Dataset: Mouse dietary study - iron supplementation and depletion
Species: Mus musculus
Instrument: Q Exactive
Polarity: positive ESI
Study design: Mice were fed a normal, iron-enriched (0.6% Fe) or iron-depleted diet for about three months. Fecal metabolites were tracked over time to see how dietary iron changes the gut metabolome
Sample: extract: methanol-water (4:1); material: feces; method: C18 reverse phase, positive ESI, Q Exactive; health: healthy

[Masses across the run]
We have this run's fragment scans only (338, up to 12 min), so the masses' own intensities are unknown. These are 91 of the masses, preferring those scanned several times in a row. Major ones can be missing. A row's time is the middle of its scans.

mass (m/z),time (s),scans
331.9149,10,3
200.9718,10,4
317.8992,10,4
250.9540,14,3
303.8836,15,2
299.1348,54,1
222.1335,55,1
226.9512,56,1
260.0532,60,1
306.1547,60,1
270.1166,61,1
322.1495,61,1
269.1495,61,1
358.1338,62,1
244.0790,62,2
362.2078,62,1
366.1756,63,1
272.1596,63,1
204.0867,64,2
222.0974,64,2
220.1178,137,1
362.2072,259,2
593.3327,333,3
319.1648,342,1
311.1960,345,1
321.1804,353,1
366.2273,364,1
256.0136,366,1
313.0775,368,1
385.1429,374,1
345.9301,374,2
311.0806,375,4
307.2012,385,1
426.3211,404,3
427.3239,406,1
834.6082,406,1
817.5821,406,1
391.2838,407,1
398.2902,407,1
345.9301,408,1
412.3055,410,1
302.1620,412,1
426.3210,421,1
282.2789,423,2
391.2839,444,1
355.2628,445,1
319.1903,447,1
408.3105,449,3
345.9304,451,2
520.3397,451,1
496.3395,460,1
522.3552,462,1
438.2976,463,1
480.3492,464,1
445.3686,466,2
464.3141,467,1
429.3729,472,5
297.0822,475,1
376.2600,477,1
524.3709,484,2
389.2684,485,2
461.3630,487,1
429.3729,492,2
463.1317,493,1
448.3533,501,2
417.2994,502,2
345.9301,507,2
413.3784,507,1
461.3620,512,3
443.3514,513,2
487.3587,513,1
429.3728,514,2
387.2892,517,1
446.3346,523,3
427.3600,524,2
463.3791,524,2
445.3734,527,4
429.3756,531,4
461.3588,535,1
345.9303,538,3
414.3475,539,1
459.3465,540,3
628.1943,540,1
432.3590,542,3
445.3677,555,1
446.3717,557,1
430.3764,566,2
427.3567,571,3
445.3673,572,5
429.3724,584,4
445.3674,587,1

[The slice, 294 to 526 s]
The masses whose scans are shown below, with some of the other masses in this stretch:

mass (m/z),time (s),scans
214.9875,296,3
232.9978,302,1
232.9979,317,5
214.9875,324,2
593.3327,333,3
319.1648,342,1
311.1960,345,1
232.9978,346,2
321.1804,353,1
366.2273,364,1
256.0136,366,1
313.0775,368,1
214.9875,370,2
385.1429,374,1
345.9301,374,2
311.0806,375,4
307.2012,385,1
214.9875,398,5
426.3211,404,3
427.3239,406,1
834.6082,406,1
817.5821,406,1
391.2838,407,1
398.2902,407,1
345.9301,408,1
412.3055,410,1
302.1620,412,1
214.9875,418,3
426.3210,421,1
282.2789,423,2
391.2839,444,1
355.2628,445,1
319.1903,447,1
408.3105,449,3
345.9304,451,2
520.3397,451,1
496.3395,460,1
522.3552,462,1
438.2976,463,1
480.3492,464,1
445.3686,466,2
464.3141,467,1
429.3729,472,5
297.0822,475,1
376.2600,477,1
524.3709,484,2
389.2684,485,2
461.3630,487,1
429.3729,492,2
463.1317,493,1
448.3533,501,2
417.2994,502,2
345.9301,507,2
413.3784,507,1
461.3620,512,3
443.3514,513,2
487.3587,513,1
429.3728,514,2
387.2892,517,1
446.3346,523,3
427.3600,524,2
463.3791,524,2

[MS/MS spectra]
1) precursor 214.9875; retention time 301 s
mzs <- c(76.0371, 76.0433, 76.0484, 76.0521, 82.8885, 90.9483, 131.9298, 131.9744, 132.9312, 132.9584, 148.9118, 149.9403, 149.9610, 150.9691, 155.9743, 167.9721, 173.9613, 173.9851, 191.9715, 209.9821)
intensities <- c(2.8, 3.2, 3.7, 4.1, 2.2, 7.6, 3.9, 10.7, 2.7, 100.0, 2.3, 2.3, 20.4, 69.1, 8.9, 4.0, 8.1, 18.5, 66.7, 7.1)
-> Reads as inorganic or metal-containing ion. Estimated probability 0.80.

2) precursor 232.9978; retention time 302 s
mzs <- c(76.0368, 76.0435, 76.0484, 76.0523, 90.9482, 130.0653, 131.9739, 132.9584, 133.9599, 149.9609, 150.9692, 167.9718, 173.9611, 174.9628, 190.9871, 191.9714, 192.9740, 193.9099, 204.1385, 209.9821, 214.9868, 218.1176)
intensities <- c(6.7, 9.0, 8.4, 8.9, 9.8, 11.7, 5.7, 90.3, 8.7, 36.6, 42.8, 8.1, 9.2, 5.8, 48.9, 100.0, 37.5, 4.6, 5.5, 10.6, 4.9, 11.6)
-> Reads as inorganic or metal-containing ion. Estimated probability 0.80.

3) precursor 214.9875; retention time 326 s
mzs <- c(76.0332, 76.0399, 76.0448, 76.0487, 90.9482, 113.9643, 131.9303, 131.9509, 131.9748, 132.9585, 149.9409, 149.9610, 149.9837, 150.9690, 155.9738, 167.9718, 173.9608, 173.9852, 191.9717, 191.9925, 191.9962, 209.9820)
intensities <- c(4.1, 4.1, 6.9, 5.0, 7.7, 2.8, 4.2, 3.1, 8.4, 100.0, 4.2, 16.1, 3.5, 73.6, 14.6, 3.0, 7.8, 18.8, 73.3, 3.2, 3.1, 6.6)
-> Reads as inorganic or metal-containing ion. Estimated probability 0.80.

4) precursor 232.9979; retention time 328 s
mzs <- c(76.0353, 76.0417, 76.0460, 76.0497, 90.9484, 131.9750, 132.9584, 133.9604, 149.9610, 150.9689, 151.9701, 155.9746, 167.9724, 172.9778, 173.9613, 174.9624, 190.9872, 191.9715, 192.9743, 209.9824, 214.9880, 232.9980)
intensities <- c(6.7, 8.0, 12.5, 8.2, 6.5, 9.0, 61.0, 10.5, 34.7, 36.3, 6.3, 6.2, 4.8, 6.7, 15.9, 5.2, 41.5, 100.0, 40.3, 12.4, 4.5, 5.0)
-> Reads as inorganic or metal-containing ion. Estimated probability 0.80.

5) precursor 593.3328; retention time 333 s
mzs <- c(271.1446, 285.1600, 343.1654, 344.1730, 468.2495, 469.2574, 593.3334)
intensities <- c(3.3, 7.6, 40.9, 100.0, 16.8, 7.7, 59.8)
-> C33H45N4O6+; most likely C33H44N4O6 as [M+H]+. No structure assigned. Estimated probability 0.74. Class: Tetrapyrroles and derivatives.
Possible structures for C33H44N4O6 [M+H]+ (probability):
- CCC1=C(C)C(Cc2[nH]c(C=C3N=C(CC4NC(=O)C(C)C4CC)C(C)=C3CCC(=O)O)c(CCC(=O)O)c2C)NC1=O (in silico) 16%
- none of these 84%
Annotated peaks:
- m/z 285.1600 C17H21N2O2+
- m/z 343.1654 C19H23N2O4+
- m/z 344.1730 C19H24N2O4+•
- m/z 468.2495 C26H34N3O5+
- m/z 593.3334 C33H45N4O6+ (precursor)

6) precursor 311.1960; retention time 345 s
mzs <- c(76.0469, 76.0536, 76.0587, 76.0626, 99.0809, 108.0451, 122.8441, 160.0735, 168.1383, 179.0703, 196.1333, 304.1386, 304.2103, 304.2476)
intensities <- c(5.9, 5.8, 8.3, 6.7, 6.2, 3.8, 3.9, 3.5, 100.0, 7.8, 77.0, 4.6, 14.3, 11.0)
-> C16H27N2O4+; most likely C16H26N2O4 as [M+H]+. No structure assigned. Estimated probability 0.81.
Annotated peaks:
- m/z 99.0809 C6H11O+
- m/z 168.1383 C10H18NO+
- m/z 179.0703 C10H11O3+
- m/z 196.1333 C11H18NO2+

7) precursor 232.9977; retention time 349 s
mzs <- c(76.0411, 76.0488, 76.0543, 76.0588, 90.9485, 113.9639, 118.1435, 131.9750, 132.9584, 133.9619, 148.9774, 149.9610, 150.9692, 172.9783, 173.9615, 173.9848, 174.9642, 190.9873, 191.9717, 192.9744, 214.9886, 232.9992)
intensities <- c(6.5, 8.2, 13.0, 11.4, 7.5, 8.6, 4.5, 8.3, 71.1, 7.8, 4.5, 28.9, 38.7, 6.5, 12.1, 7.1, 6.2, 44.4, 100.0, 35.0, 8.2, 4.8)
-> Reads as inorganic or metal-containing ion. Estimated probability 0.80.

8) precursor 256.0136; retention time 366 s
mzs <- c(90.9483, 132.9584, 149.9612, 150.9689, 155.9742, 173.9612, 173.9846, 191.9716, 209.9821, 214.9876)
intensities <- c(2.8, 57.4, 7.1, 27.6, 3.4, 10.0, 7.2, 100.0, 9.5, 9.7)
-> Reads as inorganic or metal-containing ion. Estimated probability 0.80.

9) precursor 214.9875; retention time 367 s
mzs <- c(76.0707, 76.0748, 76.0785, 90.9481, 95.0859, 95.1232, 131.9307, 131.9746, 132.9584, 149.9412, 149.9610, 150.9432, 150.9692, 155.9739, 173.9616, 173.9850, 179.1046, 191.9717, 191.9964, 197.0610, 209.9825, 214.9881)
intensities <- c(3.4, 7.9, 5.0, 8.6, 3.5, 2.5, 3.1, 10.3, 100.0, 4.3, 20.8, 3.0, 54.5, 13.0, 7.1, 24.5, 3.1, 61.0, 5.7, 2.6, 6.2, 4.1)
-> Reads as inorganic or metal-containing ion. Estimated probability 0.80.

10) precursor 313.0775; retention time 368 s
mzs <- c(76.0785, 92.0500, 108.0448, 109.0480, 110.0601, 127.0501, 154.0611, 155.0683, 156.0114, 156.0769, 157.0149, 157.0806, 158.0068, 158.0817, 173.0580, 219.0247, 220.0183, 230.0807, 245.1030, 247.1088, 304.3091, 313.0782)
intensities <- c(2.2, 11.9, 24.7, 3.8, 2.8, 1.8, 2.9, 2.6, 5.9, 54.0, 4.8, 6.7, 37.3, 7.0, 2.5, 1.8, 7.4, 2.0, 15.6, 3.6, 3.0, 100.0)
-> Formula: undetermined. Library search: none.

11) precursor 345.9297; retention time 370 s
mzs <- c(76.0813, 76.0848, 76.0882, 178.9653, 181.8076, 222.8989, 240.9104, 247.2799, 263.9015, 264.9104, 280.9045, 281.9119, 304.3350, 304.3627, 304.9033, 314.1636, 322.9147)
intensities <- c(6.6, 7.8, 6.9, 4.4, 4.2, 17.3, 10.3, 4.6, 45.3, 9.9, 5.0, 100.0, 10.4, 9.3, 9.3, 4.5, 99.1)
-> Reads as inorganic or metal-containing ion. Estimated probability 0.80.

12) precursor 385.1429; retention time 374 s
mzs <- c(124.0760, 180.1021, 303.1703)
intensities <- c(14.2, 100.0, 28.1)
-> Formula candidates: C17H25N2O6S+ 0.48. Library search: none.

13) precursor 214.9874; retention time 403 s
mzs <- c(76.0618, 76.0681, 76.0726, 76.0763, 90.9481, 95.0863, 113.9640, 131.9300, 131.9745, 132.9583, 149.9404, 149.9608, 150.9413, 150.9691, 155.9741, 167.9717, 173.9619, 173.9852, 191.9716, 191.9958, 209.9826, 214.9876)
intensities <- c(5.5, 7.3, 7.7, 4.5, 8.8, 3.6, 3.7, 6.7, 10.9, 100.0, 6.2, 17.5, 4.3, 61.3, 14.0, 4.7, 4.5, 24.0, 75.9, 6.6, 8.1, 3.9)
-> Reads as inorganic or metal-containing ion. Estimated probability 0.80.

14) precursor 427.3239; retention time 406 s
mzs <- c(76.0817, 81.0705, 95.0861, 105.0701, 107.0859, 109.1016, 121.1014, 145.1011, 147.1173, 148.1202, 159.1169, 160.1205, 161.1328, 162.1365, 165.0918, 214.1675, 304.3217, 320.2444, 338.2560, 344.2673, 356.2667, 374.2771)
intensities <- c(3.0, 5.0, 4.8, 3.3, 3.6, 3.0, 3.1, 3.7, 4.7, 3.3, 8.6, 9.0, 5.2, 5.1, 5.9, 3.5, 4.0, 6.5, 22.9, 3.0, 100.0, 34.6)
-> Composition C24H44NO5+; not identified further. What was isolated is the M+1 isotope of that ion.

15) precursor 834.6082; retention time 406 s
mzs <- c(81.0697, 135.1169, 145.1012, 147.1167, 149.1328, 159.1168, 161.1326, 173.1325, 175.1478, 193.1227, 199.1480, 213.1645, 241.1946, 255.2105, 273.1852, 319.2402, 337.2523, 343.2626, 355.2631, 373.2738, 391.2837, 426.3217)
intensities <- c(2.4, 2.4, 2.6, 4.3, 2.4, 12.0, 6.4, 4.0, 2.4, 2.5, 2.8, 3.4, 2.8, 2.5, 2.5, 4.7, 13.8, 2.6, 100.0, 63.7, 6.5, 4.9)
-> Best ion formula, uncertain: C48H84NO10+. Estimated probability 0.62.
Annotated peaks:
- m/z 147.1167 C11H15+
- m/z 159.1168 C12H15+
- m/z 161.1326 C12H17+
- m/z 173.1325 C13H17+
- m/z 337.2523 C24H33O+
- m/z 355.2631 C24H35O2+
- m/z 373.2738 C24H37O3+
- m/z 426.3217 C24H44NO5+

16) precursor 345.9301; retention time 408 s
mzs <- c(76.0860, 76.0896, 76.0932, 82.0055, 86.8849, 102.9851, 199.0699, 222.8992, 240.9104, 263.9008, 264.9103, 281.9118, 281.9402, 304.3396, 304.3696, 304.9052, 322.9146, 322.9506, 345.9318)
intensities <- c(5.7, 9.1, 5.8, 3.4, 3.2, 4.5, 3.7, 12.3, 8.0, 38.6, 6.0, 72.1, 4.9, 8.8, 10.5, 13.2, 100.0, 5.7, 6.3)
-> Reads as inorganic or metal-containing ion. Estimated probability 0.80.

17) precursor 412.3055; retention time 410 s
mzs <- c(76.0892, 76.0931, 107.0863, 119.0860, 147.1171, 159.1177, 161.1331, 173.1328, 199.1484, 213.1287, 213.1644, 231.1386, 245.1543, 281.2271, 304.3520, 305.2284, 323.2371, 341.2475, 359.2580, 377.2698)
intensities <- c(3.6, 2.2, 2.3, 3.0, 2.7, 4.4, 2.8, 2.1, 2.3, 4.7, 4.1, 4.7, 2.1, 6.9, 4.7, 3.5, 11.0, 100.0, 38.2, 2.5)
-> [M+NH4]+ of C23H38O5; best candidate, uncertain: Norcholic acid, CC(CC(=O)O)C1CCC2C3C(O)CC4CC(O)CCC4(C)C3CC(O)C12C. Estimated probability 0.53. Class: Steroids and steroid derivatives.
Possible structures for C23H38O5 [M+NH4]+ (probability):
- Norcholic acid, CC(CC(=O)O)C1CCC2C3C(O)CC4CC(O)CCC4(C)C3CC(O)C12C 53%
- CC(CCC(=O)O)C1CCC2C1C(O)CC1C2C(O)CC2CC(O)CCC21C 8%
- CC(CCC(=O)O)C1CCC2C3C(O)CC4CC(O)CCC4C3CC(O)C12C 5%
- Noravicholic acid, CC(CC(=O)O)C1C(O)CC2C3C(O)CC4CC(O)CCC4(C)C3CCC21C 4%
- CC(CCC(=O)O)C1C(O)CC2C1CCC1C2C(O)CC2CC(O)CCC21C 4%
- none of these 26%
Annotated peaks:
- m/z 159.1177 C12H15+
- m/z 213.1287 C15H17O+
- m/z 213.1644 C16H21+
- m/z 281.2271 C21H29+
- m/z 323.2371 C23H31O+
- m/z 341.2475 C23H33O2+
- m/z 359.2580 C23H35O3+

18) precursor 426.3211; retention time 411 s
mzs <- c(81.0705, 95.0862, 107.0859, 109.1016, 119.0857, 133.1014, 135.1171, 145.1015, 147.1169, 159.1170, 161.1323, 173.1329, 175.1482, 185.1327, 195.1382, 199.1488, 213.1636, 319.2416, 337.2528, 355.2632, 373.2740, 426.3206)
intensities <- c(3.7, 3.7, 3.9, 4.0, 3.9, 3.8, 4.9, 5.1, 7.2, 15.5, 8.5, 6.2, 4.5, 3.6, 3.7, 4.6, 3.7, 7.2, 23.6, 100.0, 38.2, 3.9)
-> Likely Muricholic acid, CC(CCC(=O)O)C1CCC2C3C(O)C(O)C4CC(O)CCC4(C)C3CCC12C (C24H40O5, [M+NH4]+). Estimated probability 0.72. Class: Steroids and steroid derivatives.
Possible structures for C24H40O5 [M+NH4]+ (probability):
- Muricholic acid, CC(CCC(=O)O)C1CCC2C3C(O)C(O)C4CC(O)CCC4(C)C3CCC12C 72%
- CC(CCC(=O)O)C1CCC2C3C(O)CC4CC(O)CCC4(C)C3C(O)CC12C 5%
- none of these 23%
Annotated peaks:
- m/z 109.1016 C8H13+
- m/z 135.1171 C10H15+
- m/z 145.1015 C11H13+
- m/z 147.1169 C11H15+
- m/z 159.1170 C12H15+
- m/z 161.1323 C12H17+
- m/z 173.1329 C13H17+
- m/z 175.1482 C13H19+
- m/z 199.1488 C15H19+
- m/z 337.2528 C24H33O+
- m/z 355.2632 C24H35O2+
- m/z 373.2740 C24H37O3+
- m/z 426.3206 C24H44NO5+ (precursor)

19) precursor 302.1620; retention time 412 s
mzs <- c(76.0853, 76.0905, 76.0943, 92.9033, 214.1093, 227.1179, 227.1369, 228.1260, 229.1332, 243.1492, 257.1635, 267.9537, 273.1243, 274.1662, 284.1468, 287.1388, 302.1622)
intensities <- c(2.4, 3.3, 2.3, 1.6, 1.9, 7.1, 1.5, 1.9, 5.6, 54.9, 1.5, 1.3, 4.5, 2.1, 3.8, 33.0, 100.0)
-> Formula: undetermined. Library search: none.

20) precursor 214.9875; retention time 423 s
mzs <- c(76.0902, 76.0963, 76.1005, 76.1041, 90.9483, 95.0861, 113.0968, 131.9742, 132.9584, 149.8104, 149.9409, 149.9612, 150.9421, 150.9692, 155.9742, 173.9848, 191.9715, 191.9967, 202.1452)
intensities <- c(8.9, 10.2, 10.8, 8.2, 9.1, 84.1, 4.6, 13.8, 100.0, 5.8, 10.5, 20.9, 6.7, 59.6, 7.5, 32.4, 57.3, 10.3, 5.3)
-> Reads as inorganic or metal-containing ion. Estimated probability 0.80.

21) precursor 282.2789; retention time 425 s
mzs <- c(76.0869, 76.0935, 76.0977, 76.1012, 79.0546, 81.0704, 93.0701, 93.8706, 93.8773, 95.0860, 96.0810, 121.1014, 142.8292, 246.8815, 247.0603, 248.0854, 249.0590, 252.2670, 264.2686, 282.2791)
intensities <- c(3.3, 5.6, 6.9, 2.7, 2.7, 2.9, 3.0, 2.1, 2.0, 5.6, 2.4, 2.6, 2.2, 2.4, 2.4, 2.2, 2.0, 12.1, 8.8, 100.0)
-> Composition C18H36NO+; not identified further.

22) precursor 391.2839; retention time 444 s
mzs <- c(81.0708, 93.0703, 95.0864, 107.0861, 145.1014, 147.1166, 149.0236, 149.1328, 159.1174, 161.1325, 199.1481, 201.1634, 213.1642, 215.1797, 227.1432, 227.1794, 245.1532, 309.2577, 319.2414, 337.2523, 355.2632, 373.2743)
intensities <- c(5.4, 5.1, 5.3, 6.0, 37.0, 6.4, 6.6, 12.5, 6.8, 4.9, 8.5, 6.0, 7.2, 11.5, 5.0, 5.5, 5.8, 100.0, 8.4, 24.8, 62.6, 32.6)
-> Level 2: 12-Ketolithocholic acid | C24H38O4 | [M+H]+ | CC(CCC(=O)O)C1CCC2C3CCC4CC(O)CCC4(C)C3CC(=O)C12C. Belongs to Lipids and lipid-like molecules / Steroids and steroid derivatives.
Annotated peaks:
- m/z 81.0708 C6H9+
- m/z 93.0703 C7H9+
- m/z 95.0864 C7H11+
- m/z 107.0861 C8H11+
- m/z 145.1014 C11H13+
- m/z 147.1166 C11H15+
- m/z 149.1328 C11H17+
- m/z 159.1174 C12H15+
- m/z 161.1325 C12H17+
- m/z 199.1481 C15H19+
- m/z 213.1642 C16H21+
- m/z 215.1797 C16H23+
- m/z 227.1794 C17H23+
- m/z 309.2577 C23H33+
- m/z 337.2523 C24H33O+
- m/z 355.2632 C24H35O2+
- m/z 373.2743 C24H37O3+

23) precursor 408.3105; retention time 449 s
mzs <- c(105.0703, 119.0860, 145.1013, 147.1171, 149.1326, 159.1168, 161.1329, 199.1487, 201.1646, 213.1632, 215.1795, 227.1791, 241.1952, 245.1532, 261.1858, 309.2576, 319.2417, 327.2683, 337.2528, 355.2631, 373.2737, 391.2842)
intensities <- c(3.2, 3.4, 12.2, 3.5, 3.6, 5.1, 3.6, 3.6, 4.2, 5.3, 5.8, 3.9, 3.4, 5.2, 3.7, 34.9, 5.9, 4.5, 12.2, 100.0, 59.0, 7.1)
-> Comes out with scan 22, and the two masses fit one molecule, C24H38O4, as [M+H]+ there and [M+NH4]+ here. From this scan alone: Tentatively 7alpha-hydroxy-3-oxo-5beta-cholan-24-oate, CC(CCC(=O)O)C1CCC2C3C(O)CC4CC(=O)CCC4(C)C3CCC12C or a related isomer (C24H38O4, [M+NH4]+). Estimated probability 0.67. Class: Steroids and steroid derivatives.
Annotated peaks:
- m/z 145.1013 C11H13+
- m/z 159.1168 C12H15+
- m/z 201.1646 C15H21+
- m/z 215.1795 C16H23+
- m/z 309.2576 C23H33+
- m/z 319.2417 C24H31+
- m/z 327.2683 C23H35O+
- m/z 337.2528 C24H33O+
- m/z 355.2631 C24H35O2+
- m/z 373.2737 C24H37O3+
- m/z 391.2842 C24H39O4+

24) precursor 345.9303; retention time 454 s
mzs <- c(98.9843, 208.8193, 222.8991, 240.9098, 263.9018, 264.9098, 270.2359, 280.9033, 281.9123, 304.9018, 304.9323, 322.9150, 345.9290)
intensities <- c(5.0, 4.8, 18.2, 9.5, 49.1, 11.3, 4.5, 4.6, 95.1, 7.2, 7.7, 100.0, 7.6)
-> Reads as inorganic or metal-containing ion. Estimated probability 0.80.

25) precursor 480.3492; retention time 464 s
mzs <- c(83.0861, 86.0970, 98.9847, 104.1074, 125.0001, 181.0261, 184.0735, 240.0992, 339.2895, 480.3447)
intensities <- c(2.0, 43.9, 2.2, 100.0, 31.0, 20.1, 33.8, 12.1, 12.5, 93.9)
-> Formula: undetermined. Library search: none.

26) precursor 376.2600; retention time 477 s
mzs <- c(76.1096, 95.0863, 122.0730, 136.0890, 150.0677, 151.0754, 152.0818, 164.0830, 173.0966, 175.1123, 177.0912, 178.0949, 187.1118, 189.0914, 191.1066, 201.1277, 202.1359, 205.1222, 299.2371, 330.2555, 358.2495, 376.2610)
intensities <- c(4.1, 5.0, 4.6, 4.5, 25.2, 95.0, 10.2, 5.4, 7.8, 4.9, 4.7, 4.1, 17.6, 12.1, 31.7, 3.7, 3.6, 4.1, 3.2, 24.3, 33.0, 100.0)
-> C21H34N3O3+; most likely C21H33N3O3 as [M+H]+. No structure assigned. Estimated probability 0.70.
Annotated peaks:
- m/z 95.0863 C7H11+
- m/z 150.0677 C9H10O2+•
- m/z 151.0754 C9H11O2+
- m/z 152.0818 C7H10N3O+
- m/z 164.0830 C8H10N3O+
- m/z 173.0966 C12H13O+
- m/z 175.1123 C12H15O+
- m/z 177.0912 C11H13O2+
- m/z 187.1118 C13H15O+
- m/z 189.0914 C12H13O2+
- m/z 191.1066 C12H15O2+
- m/z 205.1222 C13H17O2+
- m/z 330.2555 C20H32N3O+
- m/z 358.2495 C21H32N3O2+
- m/z 376.2610 C21H34N3O3+ (precursor)

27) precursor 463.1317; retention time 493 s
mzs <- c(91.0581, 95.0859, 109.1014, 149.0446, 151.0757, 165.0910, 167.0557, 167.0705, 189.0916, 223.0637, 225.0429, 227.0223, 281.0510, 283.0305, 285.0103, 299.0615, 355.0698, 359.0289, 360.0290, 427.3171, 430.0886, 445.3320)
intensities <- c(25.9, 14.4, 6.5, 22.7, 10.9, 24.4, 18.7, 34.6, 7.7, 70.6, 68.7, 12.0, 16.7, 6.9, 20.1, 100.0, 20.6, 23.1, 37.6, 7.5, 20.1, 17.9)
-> Formula: undetermined. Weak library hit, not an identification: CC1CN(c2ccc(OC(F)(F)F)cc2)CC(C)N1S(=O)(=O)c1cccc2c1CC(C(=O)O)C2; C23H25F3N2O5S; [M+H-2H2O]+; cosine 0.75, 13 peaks.

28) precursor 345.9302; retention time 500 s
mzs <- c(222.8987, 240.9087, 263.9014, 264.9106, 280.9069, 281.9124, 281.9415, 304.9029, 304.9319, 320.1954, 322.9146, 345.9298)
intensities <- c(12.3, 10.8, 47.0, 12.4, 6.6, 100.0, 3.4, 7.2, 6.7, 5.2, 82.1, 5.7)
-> Reads as inorganic or metal-containing ion. Estimated probability 0.80.

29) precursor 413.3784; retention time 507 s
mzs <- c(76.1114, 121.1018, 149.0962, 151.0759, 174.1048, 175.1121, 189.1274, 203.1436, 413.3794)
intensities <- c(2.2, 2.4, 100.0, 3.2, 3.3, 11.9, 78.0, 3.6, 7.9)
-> Tentatively alpha-Tocopherol, Cc1c(C)c2c(c(C)c1O)CCC(C)(CCCC(C)CCCC(C)CCCC(C)C)O2 or a related isomer (C29H50O2, [M+H-H2O]+). Estimated probability 0.62. Class: Prenol lipids.
Annotated peaks:
- m/z 149.0962 C10H13O+
- m/z 175.1121 C12H15O+
- m/z 189.1274 C13H17O+
- m/z 413.3794 C29H49O+ (precursor)

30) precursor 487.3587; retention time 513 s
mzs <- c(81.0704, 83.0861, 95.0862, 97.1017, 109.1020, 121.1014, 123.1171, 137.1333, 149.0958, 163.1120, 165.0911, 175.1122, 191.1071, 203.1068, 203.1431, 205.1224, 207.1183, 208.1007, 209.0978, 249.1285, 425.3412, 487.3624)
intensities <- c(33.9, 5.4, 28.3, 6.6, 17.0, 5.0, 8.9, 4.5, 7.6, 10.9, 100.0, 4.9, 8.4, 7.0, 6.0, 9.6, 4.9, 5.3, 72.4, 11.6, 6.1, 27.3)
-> Formula: undetermined. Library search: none.

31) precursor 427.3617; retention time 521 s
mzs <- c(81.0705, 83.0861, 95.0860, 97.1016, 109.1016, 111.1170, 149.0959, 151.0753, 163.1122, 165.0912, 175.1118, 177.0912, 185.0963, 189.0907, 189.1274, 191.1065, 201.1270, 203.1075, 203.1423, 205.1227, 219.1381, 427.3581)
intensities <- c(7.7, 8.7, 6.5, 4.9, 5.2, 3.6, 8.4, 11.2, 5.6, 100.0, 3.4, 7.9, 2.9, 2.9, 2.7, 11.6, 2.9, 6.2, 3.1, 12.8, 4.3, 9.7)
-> Formula: undetermined. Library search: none.

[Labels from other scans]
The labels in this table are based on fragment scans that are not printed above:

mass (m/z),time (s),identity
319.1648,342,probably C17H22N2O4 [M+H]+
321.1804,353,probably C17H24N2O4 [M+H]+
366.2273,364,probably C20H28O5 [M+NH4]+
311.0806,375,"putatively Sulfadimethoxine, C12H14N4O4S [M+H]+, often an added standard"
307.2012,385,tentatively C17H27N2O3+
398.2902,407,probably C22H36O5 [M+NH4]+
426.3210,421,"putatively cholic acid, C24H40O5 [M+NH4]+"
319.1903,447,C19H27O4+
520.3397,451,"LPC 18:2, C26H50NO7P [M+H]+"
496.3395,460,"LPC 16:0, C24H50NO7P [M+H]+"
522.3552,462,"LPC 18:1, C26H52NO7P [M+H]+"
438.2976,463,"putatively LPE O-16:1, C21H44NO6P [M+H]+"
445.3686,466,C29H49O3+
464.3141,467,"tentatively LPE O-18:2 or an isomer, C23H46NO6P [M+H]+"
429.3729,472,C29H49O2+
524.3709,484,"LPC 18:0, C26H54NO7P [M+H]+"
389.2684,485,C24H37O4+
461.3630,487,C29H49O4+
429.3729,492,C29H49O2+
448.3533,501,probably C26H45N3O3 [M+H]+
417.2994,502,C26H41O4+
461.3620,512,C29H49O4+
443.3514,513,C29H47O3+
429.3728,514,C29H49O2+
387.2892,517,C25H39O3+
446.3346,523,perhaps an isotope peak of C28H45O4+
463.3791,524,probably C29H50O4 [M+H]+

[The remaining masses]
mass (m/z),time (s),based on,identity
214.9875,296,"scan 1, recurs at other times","probably an inorganic or metal-containing ion (perhaps background, or a peak's tail)"
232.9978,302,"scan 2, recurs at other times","probably an inorganic or metal-containing ion (perhaps background, or a peak's tail)"
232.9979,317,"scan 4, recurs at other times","probably an inorganic or metal-containing ion (perhaps background, or a peak's tail)"
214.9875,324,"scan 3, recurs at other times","probably an inorganic or metal-containing ion (perhaps background, or a peak's tail)"
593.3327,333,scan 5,probably C33H44N4O6 [M+H]+
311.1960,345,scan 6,probably C16H26N2O4 [M+H]+
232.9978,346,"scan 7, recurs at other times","probably an inorganic or metal-containing ion (perhaps background, or a peak's tail)"
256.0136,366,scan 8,probably an inorganic or metal-containing ion
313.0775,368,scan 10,unknown
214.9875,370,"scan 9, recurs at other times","probably an inorganic or metal-containing ion (perhaps background, or a peak's tail)"
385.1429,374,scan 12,unknown
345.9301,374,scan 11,probably an inorganic or metal-containing ion
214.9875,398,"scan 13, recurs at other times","probably an inorganic or metal-containing ion (perhaps background, or a peak's tail)"
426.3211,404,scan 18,"likely Muricholic acid, C24H40O5 [M+NH4]+"
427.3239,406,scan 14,perhaps an isotope peak of C24H44NO5+
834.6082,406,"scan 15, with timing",probably [2M+NH4]+ of the molecule that gives 426.3211 (likely Muricholic acid)
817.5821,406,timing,probably [2M+H]+ of the molecule that gives 426.3211 (likely Muricholic acid)
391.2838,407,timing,probably [M+H-H2O]+ of the molecule that gives 426.3211 (likely Muricholic acid)
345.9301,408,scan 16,probably an inorganic or metal-containing ion
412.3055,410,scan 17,"tentatively Norcholic acid, C23H38O5 [M+NH4]+"
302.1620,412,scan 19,unknown
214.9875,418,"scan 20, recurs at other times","probably an inorganic or metal-containing ion (perhaps background, or a peak's tail)"
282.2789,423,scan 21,probably C18H36NO+
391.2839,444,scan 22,"putatively 12-Ketolithocholic acid, C24H38O4 [M+H]+"
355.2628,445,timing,probably [M+H-2H2O]+ of the molecule that gives 391.2839 (putatively 12-Ketolithocholic acid)
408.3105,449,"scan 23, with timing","tentatively 7alpha-hydroxy-3-oxo-5beta-cholan-24-oate or an isomer, C24H38O4 [M+NH4]+, though it may just be [M+NH4]+ of the molecule that gives 391.2839 (putatively 12-Ketolithocholic acid)"
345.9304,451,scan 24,probably an inorganic or metal-containing ion
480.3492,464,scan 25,unknown
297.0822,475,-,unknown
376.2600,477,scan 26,probably C21H33N3O3 [M+H]+
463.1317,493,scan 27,unknown
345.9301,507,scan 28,probably an inorganic or metal-containing ion
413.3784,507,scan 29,"tentatively alpha-Tocopherol or an isomer, C29H50O2 [M+H-H2O]+"
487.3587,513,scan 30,unknown
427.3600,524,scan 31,unknown

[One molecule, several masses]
- At 404 s, 4 masses probably come from one molecule, likely Muricholic acid (C24H40O5): 426.3211 [M+NH4]+, 391.2838 [M+H-H2O]+, 817.5821 [2M+H]+ and 834.6082 [2M+NH4]+.
- At 444 s, 2 masses probably come from one molecule, putatively 12-Ketolithocholic acid (C24H38O4): 391.2839 [M+H]+ and 355.2628 [M+H-2H2O]+.